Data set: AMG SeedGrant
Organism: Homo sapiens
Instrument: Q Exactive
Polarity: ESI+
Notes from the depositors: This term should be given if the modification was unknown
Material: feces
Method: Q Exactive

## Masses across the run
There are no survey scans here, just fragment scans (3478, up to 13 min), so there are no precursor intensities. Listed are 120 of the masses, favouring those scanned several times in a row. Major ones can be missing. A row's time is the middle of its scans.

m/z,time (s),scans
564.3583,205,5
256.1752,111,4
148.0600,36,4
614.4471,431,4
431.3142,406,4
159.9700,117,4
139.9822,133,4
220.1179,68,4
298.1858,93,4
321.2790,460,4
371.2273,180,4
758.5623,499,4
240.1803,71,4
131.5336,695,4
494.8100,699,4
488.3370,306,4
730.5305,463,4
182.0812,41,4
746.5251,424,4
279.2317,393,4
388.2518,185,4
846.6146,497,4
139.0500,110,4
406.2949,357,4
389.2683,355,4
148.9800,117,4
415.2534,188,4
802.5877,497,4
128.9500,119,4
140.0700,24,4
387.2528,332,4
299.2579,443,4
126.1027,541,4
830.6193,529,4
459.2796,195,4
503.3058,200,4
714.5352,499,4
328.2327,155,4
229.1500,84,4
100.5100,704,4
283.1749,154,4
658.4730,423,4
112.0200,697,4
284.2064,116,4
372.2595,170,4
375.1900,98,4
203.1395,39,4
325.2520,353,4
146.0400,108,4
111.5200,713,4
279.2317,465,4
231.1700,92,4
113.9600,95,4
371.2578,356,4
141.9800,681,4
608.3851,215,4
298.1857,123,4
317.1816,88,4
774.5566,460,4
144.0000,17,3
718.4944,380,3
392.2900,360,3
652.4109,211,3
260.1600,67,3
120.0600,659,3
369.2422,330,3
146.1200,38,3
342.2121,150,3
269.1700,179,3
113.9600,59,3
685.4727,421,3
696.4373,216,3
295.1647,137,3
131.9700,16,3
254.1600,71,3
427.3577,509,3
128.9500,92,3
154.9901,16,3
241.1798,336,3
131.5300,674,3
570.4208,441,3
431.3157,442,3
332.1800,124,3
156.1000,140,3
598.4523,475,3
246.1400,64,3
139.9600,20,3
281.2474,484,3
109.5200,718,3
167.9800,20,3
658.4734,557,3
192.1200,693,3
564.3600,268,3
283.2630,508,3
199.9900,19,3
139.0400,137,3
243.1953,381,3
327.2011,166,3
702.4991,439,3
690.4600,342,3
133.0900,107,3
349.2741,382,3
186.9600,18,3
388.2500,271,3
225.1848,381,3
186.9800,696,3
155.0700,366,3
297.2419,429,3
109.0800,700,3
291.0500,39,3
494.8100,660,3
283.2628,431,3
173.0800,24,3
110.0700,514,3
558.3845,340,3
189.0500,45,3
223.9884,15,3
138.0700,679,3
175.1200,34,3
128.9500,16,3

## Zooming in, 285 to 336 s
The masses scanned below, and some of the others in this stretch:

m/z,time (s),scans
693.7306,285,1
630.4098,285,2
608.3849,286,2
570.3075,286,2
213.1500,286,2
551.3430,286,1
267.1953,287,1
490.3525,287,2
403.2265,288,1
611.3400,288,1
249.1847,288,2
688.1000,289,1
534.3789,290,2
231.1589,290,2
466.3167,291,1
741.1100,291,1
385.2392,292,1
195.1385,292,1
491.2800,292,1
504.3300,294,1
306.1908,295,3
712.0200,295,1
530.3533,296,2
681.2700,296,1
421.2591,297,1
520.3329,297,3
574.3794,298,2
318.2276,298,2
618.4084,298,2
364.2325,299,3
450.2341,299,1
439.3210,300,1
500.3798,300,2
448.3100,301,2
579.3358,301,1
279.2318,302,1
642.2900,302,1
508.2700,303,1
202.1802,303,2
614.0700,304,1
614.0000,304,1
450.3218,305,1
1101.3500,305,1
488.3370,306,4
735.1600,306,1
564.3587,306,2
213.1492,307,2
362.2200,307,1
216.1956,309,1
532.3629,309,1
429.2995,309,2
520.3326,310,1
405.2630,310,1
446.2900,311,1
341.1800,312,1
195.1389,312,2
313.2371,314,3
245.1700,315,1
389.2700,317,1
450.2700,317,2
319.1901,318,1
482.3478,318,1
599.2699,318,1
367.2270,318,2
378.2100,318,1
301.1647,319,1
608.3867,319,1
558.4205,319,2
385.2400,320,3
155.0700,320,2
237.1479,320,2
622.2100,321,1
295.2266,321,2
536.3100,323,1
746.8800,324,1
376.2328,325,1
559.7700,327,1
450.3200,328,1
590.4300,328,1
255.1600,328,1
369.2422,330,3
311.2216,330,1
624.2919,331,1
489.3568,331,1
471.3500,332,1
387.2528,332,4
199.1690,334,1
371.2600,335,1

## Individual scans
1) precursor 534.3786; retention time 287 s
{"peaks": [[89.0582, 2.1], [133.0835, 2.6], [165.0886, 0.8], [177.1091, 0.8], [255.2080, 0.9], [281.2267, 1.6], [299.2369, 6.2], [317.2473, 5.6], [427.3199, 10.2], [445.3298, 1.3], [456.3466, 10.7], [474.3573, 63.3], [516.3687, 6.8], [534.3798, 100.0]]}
No annotation.

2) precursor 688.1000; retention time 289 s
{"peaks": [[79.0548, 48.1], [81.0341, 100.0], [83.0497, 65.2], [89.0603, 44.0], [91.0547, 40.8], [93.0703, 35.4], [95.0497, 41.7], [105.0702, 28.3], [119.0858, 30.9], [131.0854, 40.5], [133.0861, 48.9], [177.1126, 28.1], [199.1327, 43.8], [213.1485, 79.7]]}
By mass alone: 131.0854 C10H11+, 119.0858 C9H11+, 105.0702 C8H9+, 95.0497 C6H7O+, 93.0703 C7H9+, 91.0547 C7H7+, 89.0603 C4H9O2+, 83.0497 C5H7O+, 81.0341 C5H5O+, 79.0548 C6H7+. Possible markers: 91.0547 (benzyl or tropylium), 89.0603 (polyethylene glycol unit).

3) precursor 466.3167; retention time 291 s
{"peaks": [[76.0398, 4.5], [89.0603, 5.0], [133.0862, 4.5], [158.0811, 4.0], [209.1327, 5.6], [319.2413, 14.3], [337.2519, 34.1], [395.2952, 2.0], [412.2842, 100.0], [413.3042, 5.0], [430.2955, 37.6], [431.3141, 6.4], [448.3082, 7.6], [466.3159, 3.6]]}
Neutral formula C26H43NO6 ([M+H]+); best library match glycocholic acid, SMILES CC(CCC(O)=NCC(=O)O)C1CCC2C3C(O)CC4CC(O)CCC4(C)C3CC(O)C12C.
Peak assignments:
- m/z 76.0398 C2H6NO2+
- m/z 158.0811 C7H12NO3+
- m/z 209.1327 C16H17+
- m/z 319.2413 C24H31+
- m/z 337.2519 C24H33O+
- m/z 412.2842 C26H38NO3+ (loss of 3 H2O)
- m/z 430.2955 C26H40NO4+ (loss of 2 H2O)
- m/z 448.3082 C26H42NO5+ (loss of H2O)
- m/z 466.3159 C26H44NO6+ precursor

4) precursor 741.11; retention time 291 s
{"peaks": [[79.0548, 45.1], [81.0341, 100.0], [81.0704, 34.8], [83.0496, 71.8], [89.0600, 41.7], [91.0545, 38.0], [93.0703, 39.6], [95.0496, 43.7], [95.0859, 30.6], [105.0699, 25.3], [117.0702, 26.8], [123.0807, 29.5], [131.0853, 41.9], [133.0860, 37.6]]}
By mass alone: 131.0853 C10H11+, 123.0807 C8H11O+, 117.0702 C9H9+, 105.0699 C8H9+, 95.0859 C7H11+, 95.0496 C6H7O+, 93.0703 C7H9+, 91.0545 C7H7+, 89.0600 C4H9O2+, 83.0496 C5H7O+, 81.0704 C6H9+, 81.0341 C5H5O+, 79.0548 C6H7+. Possible markers: 91.0545 (benzyl or tropylium), 89.0600 (polyethylene glycol unit).

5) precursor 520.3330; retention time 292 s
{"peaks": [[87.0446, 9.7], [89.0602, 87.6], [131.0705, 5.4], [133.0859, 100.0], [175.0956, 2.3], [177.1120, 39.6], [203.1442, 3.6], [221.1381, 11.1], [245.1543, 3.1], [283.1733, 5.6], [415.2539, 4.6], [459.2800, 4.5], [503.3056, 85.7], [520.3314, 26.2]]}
Level 3: C22H46O12 | [M+NH4]+ | undecaethylene glycol or isomer | OCCOCCOCCOCCOCCOCCOCCOCCOCCOCCOCCO.
Peak assignments:
- m/z 87.0446 C4H7O2+
- m/z 89.0602 C4H9O2+
- m/z 131.0705 C6H11O3+
- m/z 177.1120 C8H17O4+
- m/z 221.1381 C10H21O5+
- m/z 503.3056 C22H47O12+ (loss of NH3)
- m/z 520.3314 C22H50NO12+ precursor

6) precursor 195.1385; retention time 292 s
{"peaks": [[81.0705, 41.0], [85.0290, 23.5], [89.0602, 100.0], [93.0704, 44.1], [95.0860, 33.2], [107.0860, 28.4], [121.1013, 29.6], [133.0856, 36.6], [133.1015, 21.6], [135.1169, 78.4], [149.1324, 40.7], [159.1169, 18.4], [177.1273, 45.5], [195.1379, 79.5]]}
Tentative: 5-(6-Methyl-6-hydroxyheptyl)furan-2(5H)-one (C12H20O3, [M+H-H2O]+), CC(C)(O)CCCCCC1C=CC(=O)O1, or a close isomer. Compound class: Dihydrofurans.
Peak assignments:
- m/z 81.0705 C6H9+
- m/z 93.0704 C7H9+
- m/z 95.0860 C7H11+
- m/z 107.0860 C8H11+ (loss of C4H8O2)
- m/z 121.1013 C9H13+ (loss of C3H6O2)
- m/z 135.1169 C10H15+ (loss of C2H4O2)
- m/z 149.1324 C11H17+ (loss of CH2O2)
- m/z 159.1169 C12H15+ (loss of 2 H2O)
- m/z 177.1273 C12H17O+ (loss of H2O)
- m/z 195.1379 C12H19O2+ precursor

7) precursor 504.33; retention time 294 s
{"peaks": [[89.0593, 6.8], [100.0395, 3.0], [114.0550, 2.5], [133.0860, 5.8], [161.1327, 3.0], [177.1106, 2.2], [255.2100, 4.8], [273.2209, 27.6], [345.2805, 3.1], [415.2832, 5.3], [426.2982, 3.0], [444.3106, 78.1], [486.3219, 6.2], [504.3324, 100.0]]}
By mass alone: 89.0593 C4H9O2+.

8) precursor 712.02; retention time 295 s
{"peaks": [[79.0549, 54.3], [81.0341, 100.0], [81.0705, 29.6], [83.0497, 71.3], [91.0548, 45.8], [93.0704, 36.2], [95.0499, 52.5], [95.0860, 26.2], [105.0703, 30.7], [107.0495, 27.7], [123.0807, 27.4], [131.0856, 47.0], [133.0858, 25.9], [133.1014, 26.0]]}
By mass alone: 131.0856 C10H11+, 123.0807 C8H11O+, 107.0495 C7H7O+, 105.0703 C8H9+, 95.0860 C7H11+, 95.0499 C6H7O+, 93.0704 C7H9+, 91.0548 C7H7+, 83.0497 C5H7O+, 81.0705 C6H9+, 81.0341 C5H5O+, 79.0549 C6H7+. Possible markers: 91.0548 (benzyl or tropylium).

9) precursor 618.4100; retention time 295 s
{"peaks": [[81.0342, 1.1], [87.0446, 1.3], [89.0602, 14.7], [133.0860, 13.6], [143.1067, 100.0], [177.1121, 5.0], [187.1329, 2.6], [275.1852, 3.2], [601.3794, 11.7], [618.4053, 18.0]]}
By mass alone: 143.1067 C8H15O2+, 89.0602 C4H9O2+.

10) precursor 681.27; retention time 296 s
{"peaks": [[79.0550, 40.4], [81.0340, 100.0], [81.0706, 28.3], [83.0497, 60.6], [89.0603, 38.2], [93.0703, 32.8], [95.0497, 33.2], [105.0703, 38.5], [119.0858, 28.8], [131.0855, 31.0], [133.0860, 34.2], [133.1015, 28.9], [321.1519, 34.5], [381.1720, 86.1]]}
By mass alone: 131.0855 C10H11+, 119.0858 C9H11+, 105.0703 C8H9+, 95.0497 C6H7O+, 93.0703 C7H9+, 89.0603 C4H9O2+, 83.0497 C5H7O+, 81.0706 C6H9+, 81.0340 C5H5O+, 79.0550 C6H7+. Possible markers: 89.0603 (polyethylene glycol unit).

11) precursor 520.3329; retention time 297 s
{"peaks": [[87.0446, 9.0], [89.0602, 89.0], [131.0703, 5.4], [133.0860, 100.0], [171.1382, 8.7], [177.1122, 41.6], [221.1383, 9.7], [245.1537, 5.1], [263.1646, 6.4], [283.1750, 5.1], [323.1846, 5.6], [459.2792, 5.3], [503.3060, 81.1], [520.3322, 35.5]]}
Formula C22H46O12, ion [M+NH4]+. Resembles undecaethylene glycol (OCCOCCOCCOCCOCCOCCOCCOCCOCCOCCOCCO) but not peak for peak; possibly an isomer. Belongs to Organooxygen compounds.
Peak assignments:
- m/z 87.0446 C4H7O2+
- m/z 89.0602 C4H9O2+
- m/z 131.0703 C6H11O3+
- m/z 177.1122 C8H17O4+
- m/z 221.1383 C10H21O5+
- m/z 503.3060 C22H47O12+ (loss of NH3)
- m/z 520.3322 C22H50NO12+ precursor

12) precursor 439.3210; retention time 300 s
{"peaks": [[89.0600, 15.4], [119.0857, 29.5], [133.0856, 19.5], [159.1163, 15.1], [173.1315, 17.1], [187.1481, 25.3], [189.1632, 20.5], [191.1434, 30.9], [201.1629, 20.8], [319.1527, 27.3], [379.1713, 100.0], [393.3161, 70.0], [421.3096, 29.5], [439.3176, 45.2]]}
By mass alone: 159.1163 C12H15+, 119.0857 C9H11+, 89.0600 C4H9O2+. Possible markers: 89.0600 (polyethylene glycol unit).

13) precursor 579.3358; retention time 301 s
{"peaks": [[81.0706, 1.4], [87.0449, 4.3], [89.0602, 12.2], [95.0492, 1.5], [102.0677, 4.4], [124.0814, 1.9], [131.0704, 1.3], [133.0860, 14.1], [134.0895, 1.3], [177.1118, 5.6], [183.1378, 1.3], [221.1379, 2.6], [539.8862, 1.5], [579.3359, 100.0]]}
By mass alone: 131.0704 C6H11O3+, 95.0492 C6H7O+, 89.0602 C4H9O2+, 87.0449 C4H7O2+, 81.0706 C6H9+. Possible markers: 89.0602 (polyethylene glycol unit).

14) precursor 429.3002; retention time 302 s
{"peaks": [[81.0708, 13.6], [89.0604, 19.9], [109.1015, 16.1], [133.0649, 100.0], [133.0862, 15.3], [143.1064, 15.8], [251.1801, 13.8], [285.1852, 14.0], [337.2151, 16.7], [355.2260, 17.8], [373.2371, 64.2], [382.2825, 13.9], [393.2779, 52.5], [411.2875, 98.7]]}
By mass alone: 109.1015 C8H13+, 89.0604 C4H9O2+, 81.0708 C6H9+. Possible markers: 89.0604 (polyethylene glycol unit).

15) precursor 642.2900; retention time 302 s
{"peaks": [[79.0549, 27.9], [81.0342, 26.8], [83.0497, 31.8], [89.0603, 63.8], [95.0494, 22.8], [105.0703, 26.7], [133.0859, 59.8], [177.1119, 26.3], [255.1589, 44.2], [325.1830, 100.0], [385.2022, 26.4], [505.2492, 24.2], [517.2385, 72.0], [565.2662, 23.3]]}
By mass alone: 105.0703 C8H9+, 95.0494 C6H7O+, 89.0603 C4H9O2+, 83.0497 C5H7O+, 81.0342 C5H5O+, 79.0549 C6H7+. Possible markers: 89.0603 (polyethylene glycol unit).

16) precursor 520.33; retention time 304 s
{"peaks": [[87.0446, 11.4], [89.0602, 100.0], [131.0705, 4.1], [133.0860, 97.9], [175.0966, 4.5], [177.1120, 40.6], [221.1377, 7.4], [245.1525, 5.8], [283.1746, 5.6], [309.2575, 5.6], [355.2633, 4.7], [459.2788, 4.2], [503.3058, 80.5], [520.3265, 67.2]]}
Level 3: C22H46O12 | [M+NH4]+ | undecaethylene glycol or isomer | OCCOCCOCCOCCOCCOCCOCCOCCOCCOCCOCCO. Belongs to Organooxygen compounds.
Peak assignments:
- m/z 87.0446 C4H7O2+
- m/z 89.0602 C4H9O2+
- m/z 131.0705 C6H11O3+
- m/z 175.0966 C8H15O4+
- m/z 177.1120 C8H17O4+
- m/z 221.1377 C10H21O5+
- m/z 503.3058 C22H47O12+ (loss of NH3)

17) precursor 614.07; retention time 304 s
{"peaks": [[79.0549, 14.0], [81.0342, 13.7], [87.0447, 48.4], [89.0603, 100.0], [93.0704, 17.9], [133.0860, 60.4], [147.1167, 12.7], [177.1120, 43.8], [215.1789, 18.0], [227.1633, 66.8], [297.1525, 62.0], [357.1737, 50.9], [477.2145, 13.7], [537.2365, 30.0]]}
By mass alone: 147.1167 C11H15+, 93.0704 C7H9+, 89.0603 C4H9O2+, 87.0447 C4H7O2+, 81.0342 C5H5O+, 79.0549 C6H7+. Possible markers: 89.0603 (polyethylene glycol unit).

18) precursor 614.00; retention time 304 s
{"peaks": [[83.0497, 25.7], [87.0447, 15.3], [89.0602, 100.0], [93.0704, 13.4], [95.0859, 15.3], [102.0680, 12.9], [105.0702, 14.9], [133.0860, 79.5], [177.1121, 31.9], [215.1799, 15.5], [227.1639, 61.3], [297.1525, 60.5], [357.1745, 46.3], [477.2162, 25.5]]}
By mass alone: 105.0702 C8H9+, 95.0859 C7H11+, 93.0704 C7H9+, 89.0602 C4H9O2+, 87.0447 C4H7O2+, 83.0497 C5H7O+. Possible markers: 89.0602 (polyethylene glycol unit).

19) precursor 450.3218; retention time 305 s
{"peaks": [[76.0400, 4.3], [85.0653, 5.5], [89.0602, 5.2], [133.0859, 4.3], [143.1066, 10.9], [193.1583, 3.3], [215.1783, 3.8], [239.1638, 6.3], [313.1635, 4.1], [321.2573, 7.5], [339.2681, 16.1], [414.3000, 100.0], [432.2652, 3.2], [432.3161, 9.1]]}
C26H43NO5, [M+H]+: glycodeoxycholic acid or an isomer (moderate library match). C12CCC3CC(O)CCC3(C)C1CC(O)C1(C)C(C(C)CCC(=O)NCC(=O)O)CCC21 Could also be Glycoursodeoxycholic acid (CC(CCC(=O)NCC(=O)O)C1CCC2C3C(O)CC4CC(O)CCC4(C)C3CCC12C).
Peak assignments:
- m/z 76.0400 C2H6NO2+
- m/z 321.2573 C24H33+
- m/z 339.2681 C24H35O+
- m/z 414.3000 C26H40NO3+ (loss of 2 H2O)

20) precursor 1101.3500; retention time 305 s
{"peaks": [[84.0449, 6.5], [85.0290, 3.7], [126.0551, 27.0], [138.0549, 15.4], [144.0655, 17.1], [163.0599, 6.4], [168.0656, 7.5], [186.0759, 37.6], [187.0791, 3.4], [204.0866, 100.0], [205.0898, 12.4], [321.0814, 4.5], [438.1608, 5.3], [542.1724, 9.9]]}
By mass alone: 144.0655 C6H10NO3+, 126.0551 C6H8NO2+, 84.0449 C4H6NO+.

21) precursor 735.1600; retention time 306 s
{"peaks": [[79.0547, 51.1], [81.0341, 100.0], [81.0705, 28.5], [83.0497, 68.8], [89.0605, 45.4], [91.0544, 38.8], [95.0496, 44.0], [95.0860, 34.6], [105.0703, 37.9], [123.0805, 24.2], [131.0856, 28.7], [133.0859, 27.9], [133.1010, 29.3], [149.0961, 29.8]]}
By mass alone: 149.0961 C10H13O+, 131.0856 C10H11+, 123.0805 C8H11O+, 105.0703 C8H9+, 95.0860 C7H11+, 95.0496 C6H7O+, 91.0544 C7H7+, 89.0605 C4H9O2+, 83.0497 C5H7O+, 81.0705 C6H9+, 81.0341 C5H5O+, 79.0547 C6H7+. Possible markers: 91.0544 (benzyl or tropylium), 89.0605 (polyethylene glycol unit).

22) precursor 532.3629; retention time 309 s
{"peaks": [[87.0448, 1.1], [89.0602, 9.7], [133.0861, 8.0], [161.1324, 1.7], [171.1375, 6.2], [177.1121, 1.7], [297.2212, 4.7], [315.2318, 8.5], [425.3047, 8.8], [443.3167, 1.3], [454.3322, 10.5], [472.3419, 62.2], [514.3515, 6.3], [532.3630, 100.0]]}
By mass alone: 89.0602 C4H9O2+. Possible markers: 89.0602 (polyethylene glycol unit).

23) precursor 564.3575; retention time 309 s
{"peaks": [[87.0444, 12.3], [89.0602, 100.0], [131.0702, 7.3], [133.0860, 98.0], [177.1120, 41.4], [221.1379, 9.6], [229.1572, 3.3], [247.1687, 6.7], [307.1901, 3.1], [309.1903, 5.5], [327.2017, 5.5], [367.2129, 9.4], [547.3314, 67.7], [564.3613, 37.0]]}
C24H50O13, [M+NH4]+: dodecaethylene glycol or an isomer (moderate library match). OCCOCCOCCOCCOCCOCCOCCOCCOCCOCCOCCOCCO. Compound class: Organooxygen compounds.
Peak assignments:
- m/z 87.0444 C4H7O2+
- m/z 89.0602 C4H9O2+
- m/z 131.0702 C6H11O3+
- m/z 177.1120 C8H17O4+
- m/z 221.1379 C10H21O5+
- m/z 309.1903 C14H29O7+
- m/z 547.3314 C24H51O13+ (loss of NH3)
- m/z 564.3613 C24H54NO13+ precursor

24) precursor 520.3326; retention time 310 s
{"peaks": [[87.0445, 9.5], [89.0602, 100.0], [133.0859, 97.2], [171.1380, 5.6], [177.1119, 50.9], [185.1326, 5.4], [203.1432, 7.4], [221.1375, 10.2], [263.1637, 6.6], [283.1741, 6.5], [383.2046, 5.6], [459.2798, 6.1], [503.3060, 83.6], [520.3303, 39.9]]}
Formula C22H46O12, ion [M+NH4]+. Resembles undecaethylene glycol (C(COCCOCCOCCOCCOCCO)OCCOCCOCCOCCOCCO) but not peak for peak; possibly an isomer.
Peak assignments:
- m/z 87.0445 C4H7O2+
- m/z 89.0602 C4H9O2+
- m/z 177.1119 C8H17O4+
- m/z 221.1375 C10H21O5+
- m/z 503.3060 C22H47O12+ (loss of NH3)
- m/z 520.3303 C22H50NO12+ precursor

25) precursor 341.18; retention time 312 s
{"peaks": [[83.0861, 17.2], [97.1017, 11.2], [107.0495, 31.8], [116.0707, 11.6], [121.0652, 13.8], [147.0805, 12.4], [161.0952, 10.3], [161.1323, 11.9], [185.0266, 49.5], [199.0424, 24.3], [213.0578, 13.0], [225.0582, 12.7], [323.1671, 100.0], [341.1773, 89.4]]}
By mass alone: 121.0652 C8H9O+, 116.0707 C5H10NO2+, 107.0495 C7H7O+, 97.1017 C7H13+, 83.0861 C6H11+.

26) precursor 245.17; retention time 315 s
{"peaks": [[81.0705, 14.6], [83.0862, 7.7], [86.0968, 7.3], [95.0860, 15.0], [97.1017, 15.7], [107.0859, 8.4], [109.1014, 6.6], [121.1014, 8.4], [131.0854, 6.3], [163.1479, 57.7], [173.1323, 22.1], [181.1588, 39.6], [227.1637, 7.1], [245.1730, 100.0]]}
By mass alone: 109.1014 C8H13+, 97.1017 C7H13+, 95.0860 C7H11+, 86.0968 C5H12N+, 83.0862 C6H11+, 81.0705 C6H9+.

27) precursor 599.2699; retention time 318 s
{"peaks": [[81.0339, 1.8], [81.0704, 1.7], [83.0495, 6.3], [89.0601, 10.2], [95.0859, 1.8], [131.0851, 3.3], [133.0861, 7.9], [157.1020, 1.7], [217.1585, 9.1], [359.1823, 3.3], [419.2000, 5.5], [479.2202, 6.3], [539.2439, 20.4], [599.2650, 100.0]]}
By mass alone: 157.1020 C12H13+, 131.0851 C10H11+, 95.0859 C7H11+, 89.0601 C4H9O2+, 83.0495 C5H7O+, 81.0704 C6H9+, 81.0339 C5H5O+. Possible markers: 89.0601 (polyethylene glycol unit).

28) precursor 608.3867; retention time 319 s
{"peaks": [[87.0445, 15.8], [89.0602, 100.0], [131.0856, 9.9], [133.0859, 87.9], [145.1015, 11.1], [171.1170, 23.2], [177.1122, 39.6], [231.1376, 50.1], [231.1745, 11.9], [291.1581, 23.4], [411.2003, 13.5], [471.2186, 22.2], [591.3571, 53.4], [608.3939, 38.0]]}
By mass alone: 171.1170 C13H15+, 145.1015 C11H13+, 131.0856 C10H11+, 89.0602 C4H9O2+, 87.0445 C4H7O2+. Possible markers: 89.0602 (polyethylene glycol unit). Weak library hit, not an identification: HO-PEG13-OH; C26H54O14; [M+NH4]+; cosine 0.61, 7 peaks.

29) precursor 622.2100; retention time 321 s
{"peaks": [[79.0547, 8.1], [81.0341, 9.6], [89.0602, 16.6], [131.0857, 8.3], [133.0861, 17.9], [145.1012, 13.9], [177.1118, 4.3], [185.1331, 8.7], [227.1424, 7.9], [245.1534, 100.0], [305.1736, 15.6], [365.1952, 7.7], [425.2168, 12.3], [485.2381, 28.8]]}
By mass alone: 145.1012 C11H13+, 131.0857 C10H11+, 89.0602 C4H9O2+, 81.0341 C5H5O+, 79.0547 C6H7+. Possible markers: 89.0602 (polyethylene glycol unit).

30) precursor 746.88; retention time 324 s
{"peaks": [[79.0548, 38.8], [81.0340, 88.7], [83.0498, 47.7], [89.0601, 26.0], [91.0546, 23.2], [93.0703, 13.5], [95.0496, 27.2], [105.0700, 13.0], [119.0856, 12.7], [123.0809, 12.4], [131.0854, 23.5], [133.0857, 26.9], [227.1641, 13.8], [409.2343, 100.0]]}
By mass alone: 131.0854 C10H11+, 123.0809 C8H11O+, 119.0856 C9H11+, 105.0700 C8H9+, 95.0496 C6H7O+, 93.0703 C7H9+, 91.0546 C7H7+, 89.0601 C4H9O2+, 83.0498 C5H7O+, 81.0340 C5H5O+, 79.0548 C6H7+. Possible markers: 91.0546 (benzyl or tropylium), 89.0601 (polyethylene glycol unit).

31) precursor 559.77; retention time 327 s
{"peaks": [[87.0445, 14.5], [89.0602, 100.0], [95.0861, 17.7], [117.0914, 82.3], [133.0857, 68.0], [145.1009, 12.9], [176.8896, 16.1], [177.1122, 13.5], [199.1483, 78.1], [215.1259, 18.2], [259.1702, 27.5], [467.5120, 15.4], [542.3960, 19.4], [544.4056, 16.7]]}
By mass alone: 145.1009 C11H13+, 117.0914 C6H13O2+, 95.0861 C7H11+, 89.0602 C4H9O2+, 87.0445 C4H7O2+. Possible markers: 89.0602 (polyethylene glycol unit).

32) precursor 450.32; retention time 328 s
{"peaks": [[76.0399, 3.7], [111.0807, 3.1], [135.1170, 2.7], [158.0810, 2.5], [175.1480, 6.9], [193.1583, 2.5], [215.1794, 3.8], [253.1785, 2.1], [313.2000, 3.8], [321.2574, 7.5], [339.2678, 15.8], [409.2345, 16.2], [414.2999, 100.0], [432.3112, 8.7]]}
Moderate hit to glycodeoxycholic acid, CC(CCC(=O)NCC(=O)O)C1CCC2C3CCC4CC(O)CCC4(C)C3CC(O)C12C; C26H43NO5 as [M+H]+. The formula is firmer than the structure. The isomer Glycoursodeoxycholic acid (CC(CCC(=O)NCC(=O)O)C1CCC2C3C(O)CC4CC(O)CCC4(C)C3CCC12C) fits about as well.
Peak assignments:
- m/z 76.0399 C2H6NO2+
- m/z 135.1170 C10H15+
- m/z 158.0810 C7H12NO3+
- m/z 175.1480 C13H19+
- m/z 215.1794 C16H23+
- m/z 321.2574 C24H33+
- m/z 339.2678 C24H35O+
- m/z 414.2999 C26H40NO3+ (loss of 2 H2O)
- m/z 432.3112 C26H42NO4+ (loss of H2O)

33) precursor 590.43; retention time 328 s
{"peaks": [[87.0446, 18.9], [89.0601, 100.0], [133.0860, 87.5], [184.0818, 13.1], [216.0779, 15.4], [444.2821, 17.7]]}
By mass alone: 89.0601 C4H9O2+, 87.0446 C4H7O2+. Possible markers: 89.0601 (polyethylene glycol unit).

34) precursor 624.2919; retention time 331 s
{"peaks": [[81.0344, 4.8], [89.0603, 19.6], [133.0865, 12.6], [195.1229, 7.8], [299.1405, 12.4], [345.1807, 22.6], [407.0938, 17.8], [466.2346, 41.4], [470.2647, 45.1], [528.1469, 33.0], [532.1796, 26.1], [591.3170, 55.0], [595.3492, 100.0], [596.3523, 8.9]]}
By mass alone: 89.0603 C4H9O2+. Possible markers: 89.0603 (polyethylene glycol unit).

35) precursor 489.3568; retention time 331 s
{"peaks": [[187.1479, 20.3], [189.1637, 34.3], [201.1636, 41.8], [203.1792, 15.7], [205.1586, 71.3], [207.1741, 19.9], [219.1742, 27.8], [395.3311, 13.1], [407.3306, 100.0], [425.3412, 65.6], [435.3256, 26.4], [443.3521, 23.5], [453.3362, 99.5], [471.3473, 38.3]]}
Formula C30H48O5, ion [M+H]+. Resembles euscaphic acid (CC1CCC2(C(=O)O)CCC3(C)C(=CCC4C5(C)CC(O)C(O)C(C)(C)C5CCC43C)C2C1(C)O) but not peak for peak; possibly an isomer. Could also be uncaric acid (CC1CCC2(C(=O)O)CCC3(C)C(=CCC4C5(C)CCC(O)C(C)(C)C5C(O)CC43C)C2C1(C)O). Class: Prenol lipids.
Peak assignments:
- m/z 187.1479 C14H19+
- m/z 189.1637 C14H21+
- m/z 201.1636 C15H21+
- m/z 205.1586 C14H21O+
- m/z 207.1741 C14H23O+
- m/z 219.1742 C15H23O+
- m/z 407.3306 C29H43O+
- m/z 425.3412 C29H45O2+ (loss of CH2O2 + H2O)
- m/z 443.3521 C29H47O3+ (loss of CH2O2)

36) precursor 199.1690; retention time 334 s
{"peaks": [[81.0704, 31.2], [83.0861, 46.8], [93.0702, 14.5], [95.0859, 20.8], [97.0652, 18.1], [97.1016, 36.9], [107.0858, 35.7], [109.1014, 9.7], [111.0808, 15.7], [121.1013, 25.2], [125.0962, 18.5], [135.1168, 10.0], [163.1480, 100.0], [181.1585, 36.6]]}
Level 2: 3-hydroxylauric acid | C12H24O3 | [M+H-H2O]+ | CCCCCCCCCC(O)CC(=O)O The spectrum does not place double bonds or branches.
Peak assignments:
- m/z 81.0704 C6H9+
- m/z 83.0861 C6H11+
- m/z 93.0702 C7H9+
- m/z 95.0859 C7H11+
- m/z 97.0652 C6H9O+
- m/z 97.1016 C7H13+
- m/z 107.0858 C8H11+
- m/z 109.1014 C8H13+ (loss of C4H10O2)
- m/z 111.0808 C7H11O+ (loss of C5H12O)
- m/z 121.1013 C9H13+
- m/z 125.0962 C8H13O+ (loss of C4H10O)
- m/z 135.1168 C10H15+
- m/z 163.1480 C12H19+ (loss of 2 H2O)
- m/z 181.1585 C12H21O+ (loss of H2O)

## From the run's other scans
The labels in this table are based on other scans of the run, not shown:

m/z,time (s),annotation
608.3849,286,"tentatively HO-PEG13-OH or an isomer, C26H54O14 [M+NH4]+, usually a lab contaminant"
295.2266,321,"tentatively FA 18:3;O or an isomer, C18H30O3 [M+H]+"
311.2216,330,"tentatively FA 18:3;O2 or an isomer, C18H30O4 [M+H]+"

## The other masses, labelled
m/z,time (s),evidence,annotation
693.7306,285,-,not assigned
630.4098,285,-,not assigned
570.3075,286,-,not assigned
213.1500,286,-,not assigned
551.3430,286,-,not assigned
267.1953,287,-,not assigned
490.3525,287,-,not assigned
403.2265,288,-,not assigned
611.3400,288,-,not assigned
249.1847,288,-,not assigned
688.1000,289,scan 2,not assigned
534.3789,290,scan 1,not assigned
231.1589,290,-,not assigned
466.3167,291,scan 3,"putatively glycocholic acid, C26H43NO6 [M+H]+"
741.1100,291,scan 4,not assigned
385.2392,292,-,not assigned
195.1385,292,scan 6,"tentatively 5-(6-Methyl-6-hydroxyheptyl)furan-2(5H)-one or an isomer, C12H20O3 [M+H-H2O]+"
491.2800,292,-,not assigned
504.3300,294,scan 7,not assigned
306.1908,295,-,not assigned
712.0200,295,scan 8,not assigned
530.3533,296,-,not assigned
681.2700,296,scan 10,not assigned
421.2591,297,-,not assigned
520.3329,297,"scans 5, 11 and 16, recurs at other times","tentatively undecaethylene glycol or an isomer, C22H46O12 [M+NH4]+, usually a lab contaminant (perhaps background, or a peak's tail)"
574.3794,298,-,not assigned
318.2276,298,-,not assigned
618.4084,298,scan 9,not assigned
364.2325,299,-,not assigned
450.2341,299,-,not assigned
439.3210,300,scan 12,not assigned
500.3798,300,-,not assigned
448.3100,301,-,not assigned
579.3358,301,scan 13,not assigned
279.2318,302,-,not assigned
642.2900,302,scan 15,not assigned
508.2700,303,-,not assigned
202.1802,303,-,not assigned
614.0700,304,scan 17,not assigned
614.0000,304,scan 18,not assigned
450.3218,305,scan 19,"tentatively glycodeoxycholic acid or an isomer, C26H43NO5 [M+H]+"
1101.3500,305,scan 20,not assigned
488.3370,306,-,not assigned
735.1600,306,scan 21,not assigned
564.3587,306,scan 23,"tentatively dodecaethylene glycol or an isomer, C24H50O13 [M+NH4]+, usually a lab contaminant"
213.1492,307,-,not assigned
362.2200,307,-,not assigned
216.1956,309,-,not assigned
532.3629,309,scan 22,not assigned
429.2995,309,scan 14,not assigned
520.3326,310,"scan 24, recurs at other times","tentatively undecaethylene glycol or an isomer, C22H46O12 [M+NH4]+, usually a lab contaminant (perhaps background, or a peak's tail)"
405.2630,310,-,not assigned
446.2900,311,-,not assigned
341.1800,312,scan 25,not assigned
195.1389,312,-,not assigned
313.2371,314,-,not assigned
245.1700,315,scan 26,not assigned
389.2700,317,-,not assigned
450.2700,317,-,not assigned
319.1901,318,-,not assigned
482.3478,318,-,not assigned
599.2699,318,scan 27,not assigned
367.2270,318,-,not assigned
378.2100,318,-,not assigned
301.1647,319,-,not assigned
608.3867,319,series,"probably an ethoxylated polymer, one of a series 44.026 Da apart in neutral mass"
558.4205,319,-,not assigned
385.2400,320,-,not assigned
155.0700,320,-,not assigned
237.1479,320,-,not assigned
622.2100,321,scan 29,not assigned
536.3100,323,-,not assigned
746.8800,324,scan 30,not assigned
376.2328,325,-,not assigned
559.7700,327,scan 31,not assigned
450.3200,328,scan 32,"tentatively glycodeoxycholic acid or an isomer, C26H43NO5 [M+H]+"
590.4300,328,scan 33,not assigned
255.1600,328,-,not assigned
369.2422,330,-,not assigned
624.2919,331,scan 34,not assigned
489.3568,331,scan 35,"tentatively euscaphic acid or an isomer, C30H48O5 [M+H]+"
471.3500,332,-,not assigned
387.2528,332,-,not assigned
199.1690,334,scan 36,"putatively 3-hydroxylauric acid or an isomer, C12H24O3 [M+H-H2O]+"
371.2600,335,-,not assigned